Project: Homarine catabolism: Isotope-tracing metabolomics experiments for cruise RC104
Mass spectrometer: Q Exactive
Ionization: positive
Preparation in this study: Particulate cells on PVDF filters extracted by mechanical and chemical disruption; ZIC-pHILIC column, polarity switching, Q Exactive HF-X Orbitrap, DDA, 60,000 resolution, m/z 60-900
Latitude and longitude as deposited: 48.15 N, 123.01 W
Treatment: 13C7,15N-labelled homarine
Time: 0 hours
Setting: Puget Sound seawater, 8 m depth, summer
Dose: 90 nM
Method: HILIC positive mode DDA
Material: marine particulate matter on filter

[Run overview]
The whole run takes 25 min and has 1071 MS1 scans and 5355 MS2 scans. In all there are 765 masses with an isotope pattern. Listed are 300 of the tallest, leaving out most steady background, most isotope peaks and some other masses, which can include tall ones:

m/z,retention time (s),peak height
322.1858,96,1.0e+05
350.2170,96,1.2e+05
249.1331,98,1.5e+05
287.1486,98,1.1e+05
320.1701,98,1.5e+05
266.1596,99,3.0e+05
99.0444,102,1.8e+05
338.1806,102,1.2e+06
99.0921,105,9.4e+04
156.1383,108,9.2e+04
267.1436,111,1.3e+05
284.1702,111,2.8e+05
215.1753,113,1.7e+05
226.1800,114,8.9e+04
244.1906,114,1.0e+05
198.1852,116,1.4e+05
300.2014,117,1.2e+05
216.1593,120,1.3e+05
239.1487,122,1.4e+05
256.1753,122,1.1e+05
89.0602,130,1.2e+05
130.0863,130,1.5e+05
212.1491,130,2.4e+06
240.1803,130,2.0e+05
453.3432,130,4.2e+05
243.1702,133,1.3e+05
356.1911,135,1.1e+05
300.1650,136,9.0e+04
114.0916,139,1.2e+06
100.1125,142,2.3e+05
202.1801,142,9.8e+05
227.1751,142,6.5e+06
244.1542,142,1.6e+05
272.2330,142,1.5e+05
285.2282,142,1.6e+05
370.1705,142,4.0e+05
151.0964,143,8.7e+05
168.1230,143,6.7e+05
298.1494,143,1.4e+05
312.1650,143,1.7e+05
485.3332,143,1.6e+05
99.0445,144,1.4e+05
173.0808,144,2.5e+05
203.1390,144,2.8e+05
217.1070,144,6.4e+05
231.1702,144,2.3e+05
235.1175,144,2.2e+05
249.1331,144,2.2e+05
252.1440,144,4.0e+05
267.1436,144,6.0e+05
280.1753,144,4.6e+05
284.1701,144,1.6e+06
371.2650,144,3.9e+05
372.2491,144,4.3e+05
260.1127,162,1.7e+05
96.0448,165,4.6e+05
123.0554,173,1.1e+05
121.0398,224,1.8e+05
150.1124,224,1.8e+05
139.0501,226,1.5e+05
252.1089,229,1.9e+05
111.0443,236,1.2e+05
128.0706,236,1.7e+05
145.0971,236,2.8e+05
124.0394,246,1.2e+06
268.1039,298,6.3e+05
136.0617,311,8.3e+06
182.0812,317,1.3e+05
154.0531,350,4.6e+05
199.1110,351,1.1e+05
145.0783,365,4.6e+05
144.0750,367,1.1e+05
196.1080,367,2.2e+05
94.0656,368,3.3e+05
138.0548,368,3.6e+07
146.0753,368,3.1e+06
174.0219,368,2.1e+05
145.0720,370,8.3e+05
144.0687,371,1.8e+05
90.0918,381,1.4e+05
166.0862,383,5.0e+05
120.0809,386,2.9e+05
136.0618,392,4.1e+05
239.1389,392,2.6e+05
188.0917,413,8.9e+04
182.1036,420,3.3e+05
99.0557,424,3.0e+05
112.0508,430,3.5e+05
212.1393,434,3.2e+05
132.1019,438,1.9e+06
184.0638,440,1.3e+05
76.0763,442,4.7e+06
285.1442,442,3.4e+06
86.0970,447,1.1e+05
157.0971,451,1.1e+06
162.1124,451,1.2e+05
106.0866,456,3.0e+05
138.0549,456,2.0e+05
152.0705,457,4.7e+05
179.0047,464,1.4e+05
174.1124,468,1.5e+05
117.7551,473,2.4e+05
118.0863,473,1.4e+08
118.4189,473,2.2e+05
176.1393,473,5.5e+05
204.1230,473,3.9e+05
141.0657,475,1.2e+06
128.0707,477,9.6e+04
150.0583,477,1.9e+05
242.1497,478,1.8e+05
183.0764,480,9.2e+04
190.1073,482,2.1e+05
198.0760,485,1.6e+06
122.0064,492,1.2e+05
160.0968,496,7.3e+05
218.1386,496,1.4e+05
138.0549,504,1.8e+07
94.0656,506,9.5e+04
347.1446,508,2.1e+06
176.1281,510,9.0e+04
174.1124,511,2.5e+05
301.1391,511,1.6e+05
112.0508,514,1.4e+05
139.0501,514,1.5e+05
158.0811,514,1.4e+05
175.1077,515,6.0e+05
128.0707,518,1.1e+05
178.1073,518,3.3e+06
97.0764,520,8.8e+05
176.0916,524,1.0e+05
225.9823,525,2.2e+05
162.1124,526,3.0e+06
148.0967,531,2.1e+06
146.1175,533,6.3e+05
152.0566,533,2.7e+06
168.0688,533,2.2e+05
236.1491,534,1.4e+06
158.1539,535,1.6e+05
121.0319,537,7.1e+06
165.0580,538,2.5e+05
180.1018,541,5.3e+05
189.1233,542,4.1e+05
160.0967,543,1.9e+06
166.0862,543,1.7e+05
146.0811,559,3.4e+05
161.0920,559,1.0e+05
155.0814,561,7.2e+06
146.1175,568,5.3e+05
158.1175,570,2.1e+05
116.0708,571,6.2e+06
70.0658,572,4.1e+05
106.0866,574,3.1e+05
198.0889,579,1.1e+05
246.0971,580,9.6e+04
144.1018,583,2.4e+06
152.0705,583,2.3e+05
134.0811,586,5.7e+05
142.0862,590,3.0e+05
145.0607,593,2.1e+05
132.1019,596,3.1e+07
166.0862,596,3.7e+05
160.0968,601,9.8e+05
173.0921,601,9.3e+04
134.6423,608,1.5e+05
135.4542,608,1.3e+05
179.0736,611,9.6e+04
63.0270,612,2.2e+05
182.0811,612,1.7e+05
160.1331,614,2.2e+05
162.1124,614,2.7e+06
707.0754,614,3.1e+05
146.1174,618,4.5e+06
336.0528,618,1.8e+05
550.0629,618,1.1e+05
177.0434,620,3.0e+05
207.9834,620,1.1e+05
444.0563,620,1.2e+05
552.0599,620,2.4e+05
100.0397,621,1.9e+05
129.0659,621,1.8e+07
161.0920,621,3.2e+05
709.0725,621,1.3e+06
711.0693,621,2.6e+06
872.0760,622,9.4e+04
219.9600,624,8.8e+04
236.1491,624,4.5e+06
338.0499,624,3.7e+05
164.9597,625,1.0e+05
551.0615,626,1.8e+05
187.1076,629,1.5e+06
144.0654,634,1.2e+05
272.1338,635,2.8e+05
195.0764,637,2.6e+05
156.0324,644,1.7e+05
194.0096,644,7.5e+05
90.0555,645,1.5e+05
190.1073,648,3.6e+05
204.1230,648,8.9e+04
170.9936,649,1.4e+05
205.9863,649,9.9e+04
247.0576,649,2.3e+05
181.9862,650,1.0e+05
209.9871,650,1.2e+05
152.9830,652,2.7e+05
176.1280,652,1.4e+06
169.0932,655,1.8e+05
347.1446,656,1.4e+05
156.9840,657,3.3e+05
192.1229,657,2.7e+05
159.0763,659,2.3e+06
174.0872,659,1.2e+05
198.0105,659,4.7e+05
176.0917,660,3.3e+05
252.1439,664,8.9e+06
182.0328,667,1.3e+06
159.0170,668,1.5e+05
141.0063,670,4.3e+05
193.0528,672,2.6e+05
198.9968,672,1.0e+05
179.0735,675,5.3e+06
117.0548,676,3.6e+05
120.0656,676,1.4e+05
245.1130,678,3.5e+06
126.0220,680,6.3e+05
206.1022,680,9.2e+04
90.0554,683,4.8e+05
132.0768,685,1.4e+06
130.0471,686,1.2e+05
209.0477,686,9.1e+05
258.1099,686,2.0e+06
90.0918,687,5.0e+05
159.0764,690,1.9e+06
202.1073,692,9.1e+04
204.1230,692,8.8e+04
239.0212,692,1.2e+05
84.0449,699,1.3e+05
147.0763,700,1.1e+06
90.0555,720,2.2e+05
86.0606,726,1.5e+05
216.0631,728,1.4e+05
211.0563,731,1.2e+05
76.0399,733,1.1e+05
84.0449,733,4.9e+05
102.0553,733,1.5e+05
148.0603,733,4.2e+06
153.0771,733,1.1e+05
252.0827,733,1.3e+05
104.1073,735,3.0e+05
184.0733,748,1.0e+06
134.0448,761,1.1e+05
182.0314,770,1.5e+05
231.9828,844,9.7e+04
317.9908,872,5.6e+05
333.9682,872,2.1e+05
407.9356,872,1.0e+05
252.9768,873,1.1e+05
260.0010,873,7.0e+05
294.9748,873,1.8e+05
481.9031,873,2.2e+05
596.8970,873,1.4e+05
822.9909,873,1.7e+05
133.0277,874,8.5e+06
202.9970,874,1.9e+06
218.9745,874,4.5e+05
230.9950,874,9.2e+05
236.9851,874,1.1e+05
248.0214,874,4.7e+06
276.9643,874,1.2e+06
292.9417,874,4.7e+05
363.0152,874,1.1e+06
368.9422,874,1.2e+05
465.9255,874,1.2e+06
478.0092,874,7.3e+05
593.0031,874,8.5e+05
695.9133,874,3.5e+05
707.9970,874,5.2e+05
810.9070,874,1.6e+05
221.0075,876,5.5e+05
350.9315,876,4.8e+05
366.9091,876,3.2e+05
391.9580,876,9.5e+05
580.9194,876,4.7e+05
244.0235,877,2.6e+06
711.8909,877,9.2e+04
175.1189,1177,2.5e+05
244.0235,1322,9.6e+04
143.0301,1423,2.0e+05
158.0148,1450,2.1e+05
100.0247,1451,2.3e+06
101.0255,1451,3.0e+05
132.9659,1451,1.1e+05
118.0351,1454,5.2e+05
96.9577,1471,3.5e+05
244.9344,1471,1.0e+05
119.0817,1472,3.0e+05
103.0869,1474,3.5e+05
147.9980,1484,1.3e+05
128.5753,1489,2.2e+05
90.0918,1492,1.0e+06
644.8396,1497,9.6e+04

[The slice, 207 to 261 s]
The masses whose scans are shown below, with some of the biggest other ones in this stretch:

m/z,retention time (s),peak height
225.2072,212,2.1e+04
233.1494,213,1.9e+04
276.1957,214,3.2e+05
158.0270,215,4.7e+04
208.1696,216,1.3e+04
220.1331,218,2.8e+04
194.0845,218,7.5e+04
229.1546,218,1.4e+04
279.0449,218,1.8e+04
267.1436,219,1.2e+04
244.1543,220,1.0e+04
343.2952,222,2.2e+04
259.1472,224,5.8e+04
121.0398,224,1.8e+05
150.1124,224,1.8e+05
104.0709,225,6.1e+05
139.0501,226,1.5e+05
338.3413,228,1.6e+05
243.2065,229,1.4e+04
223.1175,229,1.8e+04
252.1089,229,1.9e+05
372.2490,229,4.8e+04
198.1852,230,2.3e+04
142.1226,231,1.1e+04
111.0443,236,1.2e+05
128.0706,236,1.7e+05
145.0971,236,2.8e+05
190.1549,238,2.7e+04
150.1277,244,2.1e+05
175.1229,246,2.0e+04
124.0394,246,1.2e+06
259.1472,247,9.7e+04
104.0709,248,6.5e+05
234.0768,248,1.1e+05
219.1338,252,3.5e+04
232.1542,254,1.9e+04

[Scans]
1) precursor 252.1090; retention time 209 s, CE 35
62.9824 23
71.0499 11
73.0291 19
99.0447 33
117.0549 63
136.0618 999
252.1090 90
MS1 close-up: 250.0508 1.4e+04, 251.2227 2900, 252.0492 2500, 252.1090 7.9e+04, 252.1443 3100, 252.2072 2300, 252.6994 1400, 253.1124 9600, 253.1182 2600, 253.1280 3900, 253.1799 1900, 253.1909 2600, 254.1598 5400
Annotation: Neutral formula C10H13N5O3 ([M+H]+); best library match Deoxyadenosine, SMILES Nc1ncnc2c1ncn2C1CC(O)C(CO)O1.
Peak formulas, by exact mass:
  71.0499 = C4H7O+
  73.0291 = C3H5O2+
  99.0447 = C5H7O2+
  117.0549 = C5H9O3+ (*C1CC(O)C(CO)O1)
  136.0618 = C5H6N5+ protonated adenine
  252.1090 = C10H14N5O3+ precursor

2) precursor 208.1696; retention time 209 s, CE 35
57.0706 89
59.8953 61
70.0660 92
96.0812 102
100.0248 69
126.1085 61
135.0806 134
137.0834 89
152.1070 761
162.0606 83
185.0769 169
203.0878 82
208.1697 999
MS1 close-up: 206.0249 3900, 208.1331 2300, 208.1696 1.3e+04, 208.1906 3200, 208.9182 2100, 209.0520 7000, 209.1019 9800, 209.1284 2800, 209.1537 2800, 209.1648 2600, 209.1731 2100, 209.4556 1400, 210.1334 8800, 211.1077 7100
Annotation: Composition C13H22NO+; not identified further.
Peak formulas, by exact mass:
  57.0706 = C4H9+
  70.0660 = C4H8N+
  96.0812 = C6H10N+
  135.0806 = C9H11O+
  137.0834 = C8H11NO+•
  152.1070 = C9H14NO+
  208.1697 = C13H22NO+ precursor
Ranked candidates for C13H21NO [M+H]+:
  0.10 4-[2-(tert-butylamino)ethyl]-2-methylphenol, Cc1cc(CCNC(C)(C)C)ccc1O
  0.06 4-[3-(tert-butylamino)propyl]phenol, CC(C)(C)NCCCc1ccc(O)cc1
  0.84 something else

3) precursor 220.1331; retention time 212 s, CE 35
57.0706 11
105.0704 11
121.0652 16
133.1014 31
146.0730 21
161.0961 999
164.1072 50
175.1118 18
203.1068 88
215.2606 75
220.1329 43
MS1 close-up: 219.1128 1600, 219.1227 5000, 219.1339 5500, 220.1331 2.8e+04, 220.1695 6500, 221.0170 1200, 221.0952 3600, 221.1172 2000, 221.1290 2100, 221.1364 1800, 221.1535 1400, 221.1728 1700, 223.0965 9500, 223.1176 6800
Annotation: Composition C13H18NO2+; not identified further.
Peak formulas, by exact mass:
  161.0961 = C11H13O+
  164.1072 = C10H14NO+
  203.1068 = C13H15O2+
  220.1329 = C13H18NO2+ precursor

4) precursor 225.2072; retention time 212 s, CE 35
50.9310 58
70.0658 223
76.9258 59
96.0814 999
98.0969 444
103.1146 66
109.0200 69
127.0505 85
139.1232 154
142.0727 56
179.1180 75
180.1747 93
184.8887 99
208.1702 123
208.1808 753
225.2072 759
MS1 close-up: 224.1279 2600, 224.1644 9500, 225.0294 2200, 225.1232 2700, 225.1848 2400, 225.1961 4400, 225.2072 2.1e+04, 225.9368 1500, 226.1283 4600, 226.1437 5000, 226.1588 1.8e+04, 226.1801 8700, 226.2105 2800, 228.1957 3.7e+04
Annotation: Ion C12H25N4+, likely [M+H]+ of C12H24N4; structure open.
Peak formulas, by exact mass:
  70.0658 = C4H8N+
  96.0814 = C6H10N+
  98.0969 = C6H12N+
  139.1232 = C8H15N2+
  208.1808 = C12H22N3+
  225.2072 = C12H25N4+ precursor
Ranked candidates for C12H24N4 [M+H]+:
  0.13 CC1CC2NC(C)NC3NC(C)CC(N1)C23
  0.10 5,12-dimethyl-1,4,8,11-tetrazacyclotetradeca-4,11-diene, CC1=NCCNCCC(C)=NCCNCC1
  0.04 CC1CC2NC(C)CC3NC(C)CC(N1)N32
  0.73 something else

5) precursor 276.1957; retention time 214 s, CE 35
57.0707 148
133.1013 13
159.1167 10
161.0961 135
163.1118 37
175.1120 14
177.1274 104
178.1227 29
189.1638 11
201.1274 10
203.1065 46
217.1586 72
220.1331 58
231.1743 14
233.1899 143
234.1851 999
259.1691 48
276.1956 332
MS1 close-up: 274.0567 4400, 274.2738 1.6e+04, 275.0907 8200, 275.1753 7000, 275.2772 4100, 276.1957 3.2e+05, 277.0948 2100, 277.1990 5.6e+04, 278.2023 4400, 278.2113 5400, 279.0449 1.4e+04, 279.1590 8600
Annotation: Composition C17H26NO2+; not identified further.
Peak formulas, by exact mass:
  57.0707 = C4H9+
  161.0961 = C11H13O+
  177.1274 = C12H17O+
  203.1065 = C13H15O2+
  217.1586 = C15H21O+
  220.1331 = C13H18NO2+
  233.1899 = C16H25O+
  234.1851 = C15H24NO+
  259.1691 = C17H23O2+
  276.1956 = C17H26NO2+ precursor
Ranked candidates for C17H25NO2 [M+H]+:
  0.10 CC(C)(C)c1cc(C2CC(=O)N2)cc(C(C)(C)C)c1O (in silico)
  0.03 3-(3,5-ditert-butyl-2-hydroxyphenyl)prop-2-enamide, CC(C)(C)c1cc(C=CC(N)=O)c(O)c(C(C)(C)C)c1
  0.87 something else

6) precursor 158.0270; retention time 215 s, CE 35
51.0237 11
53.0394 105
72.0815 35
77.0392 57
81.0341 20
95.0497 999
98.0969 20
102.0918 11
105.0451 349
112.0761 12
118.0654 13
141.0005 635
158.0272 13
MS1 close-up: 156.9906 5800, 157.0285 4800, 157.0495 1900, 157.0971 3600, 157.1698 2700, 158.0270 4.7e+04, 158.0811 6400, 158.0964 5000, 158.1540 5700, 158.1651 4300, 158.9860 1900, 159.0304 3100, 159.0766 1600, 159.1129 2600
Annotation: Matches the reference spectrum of Benzenesulfonamide. Formula C6H7NO2S, ion [M+H]+, structure N=S(=O)(O)c1ccccc1. Regioisomers cannot be ruled out by MS2.
Peak formulas, by exact mass:
  53.0394 = C4H5+
  77.0392 = C6H5+ phenyl
  81.0341 = C5H5O+
  95.0497 = C6H7O+
  141.0005 = C6H5O2S+
  158.0272 = C6H8NO2S+ precursor

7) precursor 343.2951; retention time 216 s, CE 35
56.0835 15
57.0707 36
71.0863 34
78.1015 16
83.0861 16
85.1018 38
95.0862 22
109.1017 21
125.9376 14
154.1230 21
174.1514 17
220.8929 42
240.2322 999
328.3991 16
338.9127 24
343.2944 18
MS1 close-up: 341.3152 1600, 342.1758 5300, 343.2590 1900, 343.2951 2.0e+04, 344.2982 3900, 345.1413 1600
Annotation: Putatively Lauramidopropyl betaine (C19H39N2O3, [M]+): CCCCCCCCCCCC(=O)NCCC[N+](C)(C)CC(=O)O Branching and double-bond position are not determined by this spectrum. Class: Carboxylic acids and derivatives.
Peak formulas, by exact mass:
  57.0707 = C4H9+
  71.0863 = C5H11+
  85.1018 = C6H13+
  95.0862 = C7H11+
  109.1017 = C8H13+
  240.2322 = C15H30NO+
  343.2944 = C19H39N2O3+ precursor

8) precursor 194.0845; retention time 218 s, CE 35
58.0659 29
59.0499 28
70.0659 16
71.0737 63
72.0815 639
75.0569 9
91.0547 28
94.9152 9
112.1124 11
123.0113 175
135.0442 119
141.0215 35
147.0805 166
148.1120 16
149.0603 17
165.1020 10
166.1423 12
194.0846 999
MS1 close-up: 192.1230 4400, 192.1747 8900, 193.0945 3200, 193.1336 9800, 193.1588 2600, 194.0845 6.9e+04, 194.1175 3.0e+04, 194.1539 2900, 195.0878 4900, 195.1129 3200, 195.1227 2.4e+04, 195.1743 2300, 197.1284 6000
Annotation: Best ion formula, uncertain: C7H16NO3S+.
Peak formulas, by exact mass:
  58.0659 = C3H8N+
  59.0499 = C3H7O+
  72.0815 = C4H10N+
  91.0547 = C7H7+
  123.0113 = C3H7O3S+
  194.0846 = C7H16NO3S+ precursor

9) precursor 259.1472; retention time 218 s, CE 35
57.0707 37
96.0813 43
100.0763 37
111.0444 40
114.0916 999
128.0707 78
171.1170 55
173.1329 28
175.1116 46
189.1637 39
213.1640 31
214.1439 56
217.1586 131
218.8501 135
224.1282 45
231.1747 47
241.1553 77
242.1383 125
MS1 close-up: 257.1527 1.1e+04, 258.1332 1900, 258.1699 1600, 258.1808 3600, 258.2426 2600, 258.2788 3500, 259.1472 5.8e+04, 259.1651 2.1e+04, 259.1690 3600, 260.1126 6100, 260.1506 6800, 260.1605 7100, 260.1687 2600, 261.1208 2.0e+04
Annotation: Small ions: 171.1170 C13H15+, 128.0707 C6H10NO2+, 114.0916 C6H12NO+. Ranked ion formulas (unconfirmed): C12H23N2O2S+, score 0.41.

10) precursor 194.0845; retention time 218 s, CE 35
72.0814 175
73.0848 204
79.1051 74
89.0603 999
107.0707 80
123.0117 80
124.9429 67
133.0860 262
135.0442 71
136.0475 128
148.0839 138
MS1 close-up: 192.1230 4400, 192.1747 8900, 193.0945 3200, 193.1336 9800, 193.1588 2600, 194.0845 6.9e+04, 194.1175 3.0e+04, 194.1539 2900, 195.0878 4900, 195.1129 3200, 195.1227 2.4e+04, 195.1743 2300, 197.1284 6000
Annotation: Composition C7H16NO3S+; not identified further.
Peak formulas, by exact mass:
  72.0814 = C4H10N+
  89.0603 = C4H9O2+
  107.0707 = C4H11O3+
  123.0117 = C3H7O3S+
  133.0860 = C6H13O3+

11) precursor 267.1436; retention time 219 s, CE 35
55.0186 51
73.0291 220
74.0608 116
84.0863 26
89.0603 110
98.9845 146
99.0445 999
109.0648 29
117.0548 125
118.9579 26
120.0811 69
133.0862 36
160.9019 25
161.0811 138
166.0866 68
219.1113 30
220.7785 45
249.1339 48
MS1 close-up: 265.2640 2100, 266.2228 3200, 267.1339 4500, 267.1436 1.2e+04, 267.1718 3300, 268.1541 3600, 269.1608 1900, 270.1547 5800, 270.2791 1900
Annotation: Ion C11H23O7+, likely [M+H]+ of C11H22O7; structure open.
Peak formulas, by exact mass:
  55.0186 = C3H3O+
  73.0291 = C3H5O2+
  89.0603 = C4H9O2+
  99.0445 = C5H7O2+
  117.0548 = C5H9O3+
  161.0811 = C7H13O4+
  249.1339 = C11H21O6+
Ranked candidates for C11H22O7 [M+H]+:
  0.04 O=C(O)CCOCCOCCOCCOCCO (in silico)
  0.03 O=C(CCO)OCCOCCOCCOCCO (in silico)
  0.03 O=C(CCOCCO)OCCOCCOCCO (in silico)
  0.90 something else

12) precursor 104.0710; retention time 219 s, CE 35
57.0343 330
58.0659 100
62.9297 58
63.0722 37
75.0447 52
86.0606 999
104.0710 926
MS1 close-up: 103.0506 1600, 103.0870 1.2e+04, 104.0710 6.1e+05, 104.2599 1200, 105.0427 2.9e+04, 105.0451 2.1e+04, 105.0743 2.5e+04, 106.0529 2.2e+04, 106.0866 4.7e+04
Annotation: [M+H]+ of C4H9NO2, probably 3-aminoisobutanoic acid, CC(CN)C(=O)O.
Peak formulas, by exact mass:
  57.0343 = C3H5O+
  58.0659 = C3H8N+
  75.0447 = C3H7O2+
  86.0606 = C4H8NO+
  104.0710 = C4H10NO2+ precursor
Ranked candidates for C4H9NO2 [M+H]+:
  0.80 3-aminoisobutanoic acid, CC(CN)C(=O)O
  0.20 something else

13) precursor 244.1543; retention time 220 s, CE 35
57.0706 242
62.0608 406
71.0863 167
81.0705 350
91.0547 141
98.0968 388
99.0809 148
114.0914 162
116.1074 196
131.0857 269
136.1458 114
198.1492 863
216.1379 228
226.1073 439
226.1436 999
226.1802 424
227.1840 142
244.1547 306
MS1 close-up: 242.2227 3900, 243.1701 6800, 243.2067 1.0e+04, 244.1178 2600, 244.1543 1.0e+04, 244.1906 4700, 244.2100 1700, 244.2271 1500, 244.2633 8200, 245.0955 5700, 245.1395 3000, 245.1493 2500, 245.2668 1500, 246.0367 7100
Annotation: Composition C12H22NO4+; not identified further.
Peak formulas, by exact mass:
  57.0706 = C4H9+
  62.0608 = C2H8NO+
  71.0863 = C5H11+
  81.0705 = C6H9+
  91.0547 = C7H7+
  98.0968 = C6H12N+
  99.0809 = C6H11O+
  114.0914 = C6H12NO+
  116.1074 = C6H14NO+
  131.0857 = C10H11+
  198.1492 = C11H20NO2+
  226.1436 = C12H20NO3+
  244.1547 = C12H22NO4+ precursor

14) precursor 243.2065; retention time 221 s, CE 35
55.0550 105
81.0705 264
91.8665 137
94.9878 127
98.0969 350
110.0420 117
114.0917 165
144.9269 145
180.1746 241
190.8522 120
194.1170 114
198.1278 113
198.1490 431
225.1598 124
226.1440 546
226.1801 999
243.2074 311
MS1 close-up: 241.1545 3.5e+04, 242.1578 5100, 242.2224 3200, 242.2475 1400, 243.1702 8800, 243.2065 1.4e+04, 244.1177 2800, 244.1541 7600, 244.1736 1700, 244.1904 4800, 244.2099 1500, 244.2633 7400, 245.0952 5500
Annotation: Best ion formula, uncertain: C13H27N2O2+.
Peak formulas, by exact mass:
  55.0550 = C4H7+
  81.0705 = C6H9+
  98.0969 = C6H12N+
  114.0917 = C6H12NO+
  180.1746 = C12H22N+
  198.1490 = C11H20NO2+
  226.1801 = C13H24NO2+
  243.2074 = C13H27N2O2+ precursor

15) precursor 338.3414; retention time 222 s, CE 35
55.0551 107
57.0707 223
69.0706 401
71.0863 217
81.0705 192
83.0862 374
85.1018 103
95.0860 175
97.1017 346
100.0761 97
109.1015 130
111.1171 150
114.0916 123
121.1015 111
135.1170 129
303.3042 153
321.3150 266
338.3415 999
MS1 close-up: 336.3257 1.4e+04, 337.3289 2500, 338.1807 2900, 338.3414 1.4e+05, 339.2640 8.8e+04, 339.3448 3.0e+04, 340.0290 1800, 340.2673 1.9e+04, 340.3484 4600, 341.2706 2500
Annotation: Ion C22H44NO+, likely [M+H]+ of C22H43NO; structure open. Likely class: Fatty Acyls.
Peak formulas, by exact mass:
  55.0551 = C4H7+
  57.0707 = C4H9+
  69.0706 = C5H9+
  71.0863 = C5H11+
  81.0705 = C6H9+
  83.0862 = C6H11+
  85.1018 = C6H13+
  95.0860 = C7H11+
  97.1017 = C7H13+
  100.0761 = C5H10NO+
  109.1015 = C8H13+
  111.1171 = C8H15+
  114.0916 = C6H12NO+
  121.1015 = C9H13+
  135.1170 = C10H15+
  338.3415 = C22H44NO+ precursor

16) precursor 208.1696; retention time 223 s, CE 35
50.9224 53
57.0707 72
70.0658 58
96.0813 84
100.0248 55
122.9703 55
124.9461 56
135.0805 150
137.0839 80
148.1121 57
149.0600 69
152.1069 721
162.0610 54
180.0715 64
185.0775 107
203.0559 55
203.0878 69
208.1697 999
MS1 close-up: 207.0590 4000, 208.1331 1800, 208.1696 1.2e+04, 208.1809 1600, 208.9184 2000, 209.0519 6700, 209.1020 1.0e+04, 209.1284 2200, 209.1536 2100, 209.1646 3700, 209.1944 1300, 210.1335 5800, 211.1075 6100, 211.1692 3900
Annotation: Composition C13H22NO+; not identified further. A better scan would help confirm this.
Peak formulas, by exact mass:
  57.0707 = C4H9+
  70.0658 = C4H8N+
  96.0813 = C6H10N+
  135.0805 = C9H11O+
  137.0839 = C8H11NO+•
  148.1121 = C10H14N+
  152.1069 = C9H14NO+
  208.1697 = C13H22NO+ precursor
Ranked candidates for C13H21NO [M+H]+:
  0.13 4-[2-(tert-butylamino)ethyl]-2-methylphenol, Cc1cc(CCNC(C)(C)C)ccc1O
  0.03 4-[3-(tert-butylamino)propyl]phenol, CC(C)(C)NCCCc1ccc(O)cc1
  0.84 something else

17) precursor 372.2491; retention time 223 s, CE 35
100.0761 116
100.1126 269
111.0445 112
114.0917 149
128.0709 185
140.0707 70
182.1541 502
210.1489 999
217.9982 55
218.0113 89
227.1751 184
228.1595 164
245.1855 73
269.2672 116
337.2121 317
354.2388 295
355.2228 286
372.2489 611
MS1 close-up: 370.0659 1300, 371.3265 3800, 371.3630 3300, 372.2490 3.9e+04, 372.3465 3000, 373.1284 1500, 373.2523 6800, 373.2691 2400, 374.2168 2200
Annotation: Ion C18H34N3O5+, likely [M+H]+ of C18H33N3O5; structure open.
Peak formulas, by exact mass:
  100.0761 = C5H10NO+
  100.1126 = C6H14N+
  111.0445 = C6H7O2+
  114.0917 = C6H12NO+
  128.0709 = C6H10NO2+
  140.0707 = C7H10NO2+
  182.1541 = C11H20NO+
  210.1489 = C12H20NO2+
  228.1595 = C12H22NO3+
  354.2388 = C18H32N3O4+
  355.2228 = C18H31N2O5+
  372.2489 = C18H34N3O5+ precursor

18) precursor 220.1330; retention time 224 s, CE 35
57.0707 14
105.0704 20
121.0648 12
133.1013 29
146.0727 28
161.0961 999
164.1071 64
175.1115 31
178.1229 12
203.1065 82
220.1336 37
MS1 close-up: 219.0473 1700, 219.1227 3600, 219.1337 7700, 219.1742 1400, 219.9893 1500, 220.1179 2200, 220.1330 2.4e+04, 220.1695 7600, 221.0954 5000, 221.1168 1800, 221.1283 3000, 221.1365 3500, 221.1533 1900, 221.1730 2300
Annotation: Composition C13H18NO2+; not identified further.
Peak formulas, by exact mass:
  161.0961 = C11H13O+
  164.1071 = C10H14NO+
  203.1065 = C13H15O2+
  220.1336 = C13H18NO2+ precursor

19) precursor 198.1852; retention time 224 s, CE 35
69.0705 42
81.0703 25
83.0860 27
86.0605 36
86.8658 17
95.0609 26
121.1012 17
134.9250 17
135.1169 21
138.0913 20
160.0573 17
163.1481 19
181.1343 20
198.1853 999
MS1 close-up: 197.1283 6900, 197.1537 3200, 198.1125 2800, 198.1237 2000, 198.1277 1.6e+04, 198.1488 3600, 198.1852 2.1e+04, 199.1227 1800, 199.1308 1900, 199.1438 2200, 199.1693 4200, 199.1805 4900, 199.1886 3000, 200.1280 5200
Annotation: Composition C12H24NO+; not identified further.
Peak formulas, by exact mass:
  69.0705 = C5H9+
  81.0703 = C6H9+
  83.0860 = C6H11+
  86.0605 = C4H8NO+
  121.1012 = C9H13+
  135.1169 = C10H15+
  163.1481 = C12H19+
  198.1853 = C12H24NO+ precursor
Ranked candidates for C12H23NO [M+H]+:
  0.19 Azacyclotridecan-2-one, O=C1CCCCCCCCCCCN1
  0.08 N-(3,7-dimethylocta-2,6-dienoxy)-N-methylmethanamine, CC(C)=CCCC(C)=CCON(C)C
  0.03 CCCCC(C)C=C(C)CCC(N)=O (in silico)
  0.70 something else

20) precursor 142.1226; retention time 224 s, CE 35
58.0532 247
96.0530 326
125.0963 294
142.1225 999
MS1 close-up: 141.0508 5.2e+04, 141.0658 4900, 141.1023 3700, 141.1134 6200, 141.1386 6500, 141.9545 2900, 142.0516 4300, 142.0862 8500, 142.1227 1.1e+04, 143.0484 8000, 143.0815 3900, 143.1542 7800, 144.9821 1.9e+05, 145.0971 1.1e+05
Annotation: Composition C8H16NO+; not identified further. The spectrum may be mixed.

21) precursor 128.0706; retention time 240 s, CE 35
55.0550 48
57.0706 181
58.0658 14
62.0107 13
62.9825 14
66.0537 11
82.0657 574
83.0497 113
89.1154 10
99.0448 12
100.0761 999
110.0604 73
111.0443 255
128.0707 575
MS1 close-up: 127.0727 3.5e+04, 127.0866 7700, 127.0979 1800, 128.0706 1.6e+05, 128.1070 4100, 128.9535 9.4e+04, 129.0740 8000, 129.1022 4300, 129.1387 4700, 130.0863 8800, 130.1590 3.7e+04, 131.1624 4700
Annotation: Composition C6H10NO2+; not identified further.
Peak formulas, by exact mass:
  55.0550 = C4H7+
  57.0706 = C4H9+
  82.0657 = C5H8N+
  83.0497 = C5H7O+
  100.0761 = C5H10NO+
  110.0604 = C6H8NO+
  111.0443 = C6H7O2+
  128.0707 = C6H10NO2+ precursor

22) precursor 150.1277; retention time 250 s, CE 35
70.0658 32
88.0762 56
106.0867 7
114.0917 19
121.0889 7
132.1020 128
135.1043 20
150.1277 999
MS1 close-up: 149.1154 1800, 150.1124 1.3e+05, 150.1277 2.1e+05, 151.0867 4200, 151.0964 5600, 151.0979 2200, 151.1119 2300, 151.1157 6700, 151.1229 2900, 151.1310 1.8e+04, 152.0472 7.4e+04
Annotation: Composition C10H16N+; not identified further.

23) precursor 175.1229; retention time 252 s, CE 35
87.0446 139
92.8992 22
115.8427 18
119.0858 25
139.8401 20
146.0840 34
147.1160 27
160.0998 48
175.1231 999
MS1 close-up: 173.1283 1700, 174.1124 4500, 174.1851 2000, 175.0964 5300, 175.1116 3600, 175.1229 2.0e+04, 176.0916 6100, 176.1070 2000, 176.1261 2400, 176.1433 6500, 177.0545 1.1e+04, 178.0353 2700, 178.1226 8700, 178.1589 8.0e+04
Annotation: Best ion formula, uncertain: C11H15N2+. A better scan would help confirm this.

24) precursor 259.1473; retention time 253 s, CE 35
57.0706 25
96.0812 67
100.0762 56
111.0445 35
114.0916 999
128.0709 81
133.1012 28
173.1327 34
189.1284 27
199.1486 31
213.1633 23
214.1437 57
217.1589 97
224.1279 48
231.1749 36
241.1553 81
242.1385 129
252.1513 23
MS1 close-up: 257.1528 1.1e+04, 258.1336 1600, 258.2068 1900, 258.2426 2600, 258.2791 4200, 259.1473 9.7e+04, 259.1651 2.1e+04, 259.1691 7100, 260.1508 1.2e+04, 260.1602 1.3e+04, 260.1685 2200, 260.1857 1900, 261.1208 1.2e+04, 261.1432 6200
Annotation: Small ions: 128.0709 C6H10NO2+, 114.0916 C6H12NO+, 100.0762 C5H10NO+, 96.0812 C6H10N+. Ranked ion formulas (unconfirmed): C12H23N2O2S+, score 0.47.

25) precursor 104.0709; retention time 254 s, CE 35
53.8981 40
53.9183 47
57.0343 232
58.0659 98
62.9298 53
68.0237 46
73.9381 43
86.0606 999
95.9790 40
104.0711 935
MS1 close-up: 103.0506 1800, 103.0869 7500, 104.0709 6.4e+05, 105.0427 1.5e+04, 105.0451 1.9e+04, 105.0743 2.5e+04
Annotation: [M+H]+ of C4H9NO2, probably 3-aminoisobutanoic acid, CC(CN)C(=O)O.
Peak formulas, by exact mass:
  57.0343 = C3H5O+
  58.0659 = C3H8N+
  86.0606 = C4H8NO+
  104.0711 = C4H10NO2+ precursor
Ranked candidates for C4H9NO2 [M+H]+:
  0.79 3-aminoisobutanoic acid, CC(CN)C(=O)O
  0.21 something else

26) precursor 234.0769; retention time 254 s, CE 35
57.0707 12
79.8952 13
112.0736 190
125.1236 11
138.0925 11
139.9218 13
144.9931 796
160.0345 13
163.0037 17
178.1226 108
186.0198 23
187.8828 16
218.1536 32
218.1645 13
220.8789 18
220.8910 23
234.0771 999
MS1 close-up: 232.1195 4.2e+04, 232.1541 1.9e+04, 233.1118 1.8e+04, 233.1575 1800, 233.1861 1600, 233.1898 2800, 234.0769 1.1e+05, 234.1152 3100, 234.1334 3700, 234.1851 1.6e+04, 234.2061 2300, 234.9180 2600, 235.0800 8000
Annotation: [M+Na]+ of C7H17NO4S; best candidate, uncertain: C[N+](C)(CCO)CCCS(=O)(=O)[O-].
Peak formulas, by exact mass:
  112.0736 = C4H11NNaO+
  144.9931 = C3H6NaO3S+
  234.0771 = C7H17NNaO4S+ precursor
Ranked candidates for C7H17NO4S [M+Na]+:
  0.54 C[N+](C)(CCO)CCCS(=O)(=O)[O-]
  0.46 something else

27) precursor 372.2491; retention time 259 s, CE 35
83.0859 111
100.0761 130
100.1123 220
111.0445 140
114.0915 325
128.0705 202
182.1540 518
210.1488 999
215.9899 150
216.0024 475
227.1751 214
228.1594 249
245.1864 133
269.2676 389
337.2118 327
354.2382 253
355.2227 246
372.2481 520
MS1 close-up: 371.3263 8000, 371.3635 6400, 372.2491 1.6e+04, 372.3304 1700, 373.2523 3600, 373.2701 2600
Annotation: Neutral losses: NH3 to 355.2227. Small ions: 128.0705 C6H10NO2+, 114.0915 C6H12NO+, 111.0445 C6H7O2+, 100.1123 C6H14N+, 100.0761 C5H10NO+, 83.0859 C6H11+.

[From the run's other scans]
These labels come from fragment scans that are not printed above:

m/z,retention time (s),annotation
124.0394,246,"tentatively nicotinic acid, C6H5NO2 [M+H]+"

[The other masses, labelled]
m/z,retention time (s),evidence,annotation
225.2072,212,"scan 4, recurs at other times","probably C12H24N4 [M+H]+ (perhaps background, or a peak's tail)"
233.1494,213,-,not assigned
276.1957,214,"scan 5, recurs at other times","C17H26NO2+ (perhaps background, or a peak's tail)"
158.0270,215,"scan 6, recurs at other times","putatively Benzenesulfonamide, C6H7NO2S [M+H]+ (perhaps background, or a peak's tail)"
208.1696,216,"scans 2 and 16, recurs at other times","C13H22NO+ (perhaps background, or a peak's tail)"
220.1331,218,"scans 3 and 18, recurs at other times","C13H18NO2+ (perhaps background, or a peak's tail)"
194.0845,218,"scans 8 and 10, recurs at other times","tentatively C7H16NO3S+ (perhaps background, or a peak's tail)"
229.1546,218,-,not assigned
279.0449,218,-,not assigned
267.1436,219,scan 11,probably C11H22O7 [M+H]+
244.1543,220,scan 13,C12H22NO4+
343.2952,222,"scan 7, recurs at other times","putatively Lauramidopropyl betaine or an isomer, C19H39N2O3 [M]+, usually a lab contaminant (perhaps background, or a peak's tail)"
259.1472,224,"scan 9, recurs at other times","not assigned (perhaps background, or a peak's tail)"
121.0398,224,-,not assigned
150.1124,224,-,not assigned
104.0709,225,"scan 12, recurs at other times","likely 3-aminoisobutanoic acid, C4H9NO2 [M+H]+ (perhaps background, or a peak's tail)"
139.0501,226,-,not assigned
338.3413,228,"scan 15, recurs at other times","probably C22H43NO [M+H]+ (perhaps background, or a peak's tail)"
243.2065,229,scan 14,tentatively C13H27N2O2+
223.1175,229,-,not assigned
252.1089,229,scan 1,"putatively Deoxyadenosine, C10H13N5O3 [M+H]+"
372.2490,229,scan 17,probably C18H33N3O5 [M+H]+
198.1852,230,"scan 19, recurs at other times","C12H24NO+ (perhaps background, or a peak's tail)"
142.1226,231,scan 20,probably C8H16NO+ (the spectrum may be mixed)
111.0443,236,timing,probably [M+H-NH3]+ of the molecule that gives 128.0706 (C6H9NO2)
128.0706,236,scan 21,"C6H10NO2+, which with 145.0971 and 111.0443 fits [M+H]+ of C6H9NO2"
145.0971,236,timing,probably [M+NH4]+ of the molecule that gives 128.0706 (C6H9NO2)
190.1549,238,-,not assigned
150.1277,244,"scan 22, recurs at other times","probably C10H16N+ (perhaps background, or a peak's tail)"
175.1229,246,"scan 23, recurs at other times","tentatively C11H15N2+ (perhaps background, or a peak's tail)"
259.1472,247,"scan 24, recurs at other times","not assigned (perhaps background, or a peak's tail)"
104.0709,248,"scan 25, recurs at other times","likely 3-aminoisobutanoic acid, C4H9NO2 [M+H]+ (perhaps background, or a peak's tail)"
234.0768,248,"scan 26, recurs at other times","tentatively C[N+](C)(CCO)CCCS(=O)(=O)[O-], C7H17NO4S [M+Na]+, usually a lab contaminant (perhaps background, or a peak's tail)"
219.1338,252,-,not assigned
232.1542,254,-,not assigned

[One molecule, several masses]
- At 236 s, 3 masses probably come from one molecule, C6H9NO2: 128.0706 [M+H]+, 145.0971 [M+NH4]+ and 111.0443 [M+H-NH3]+.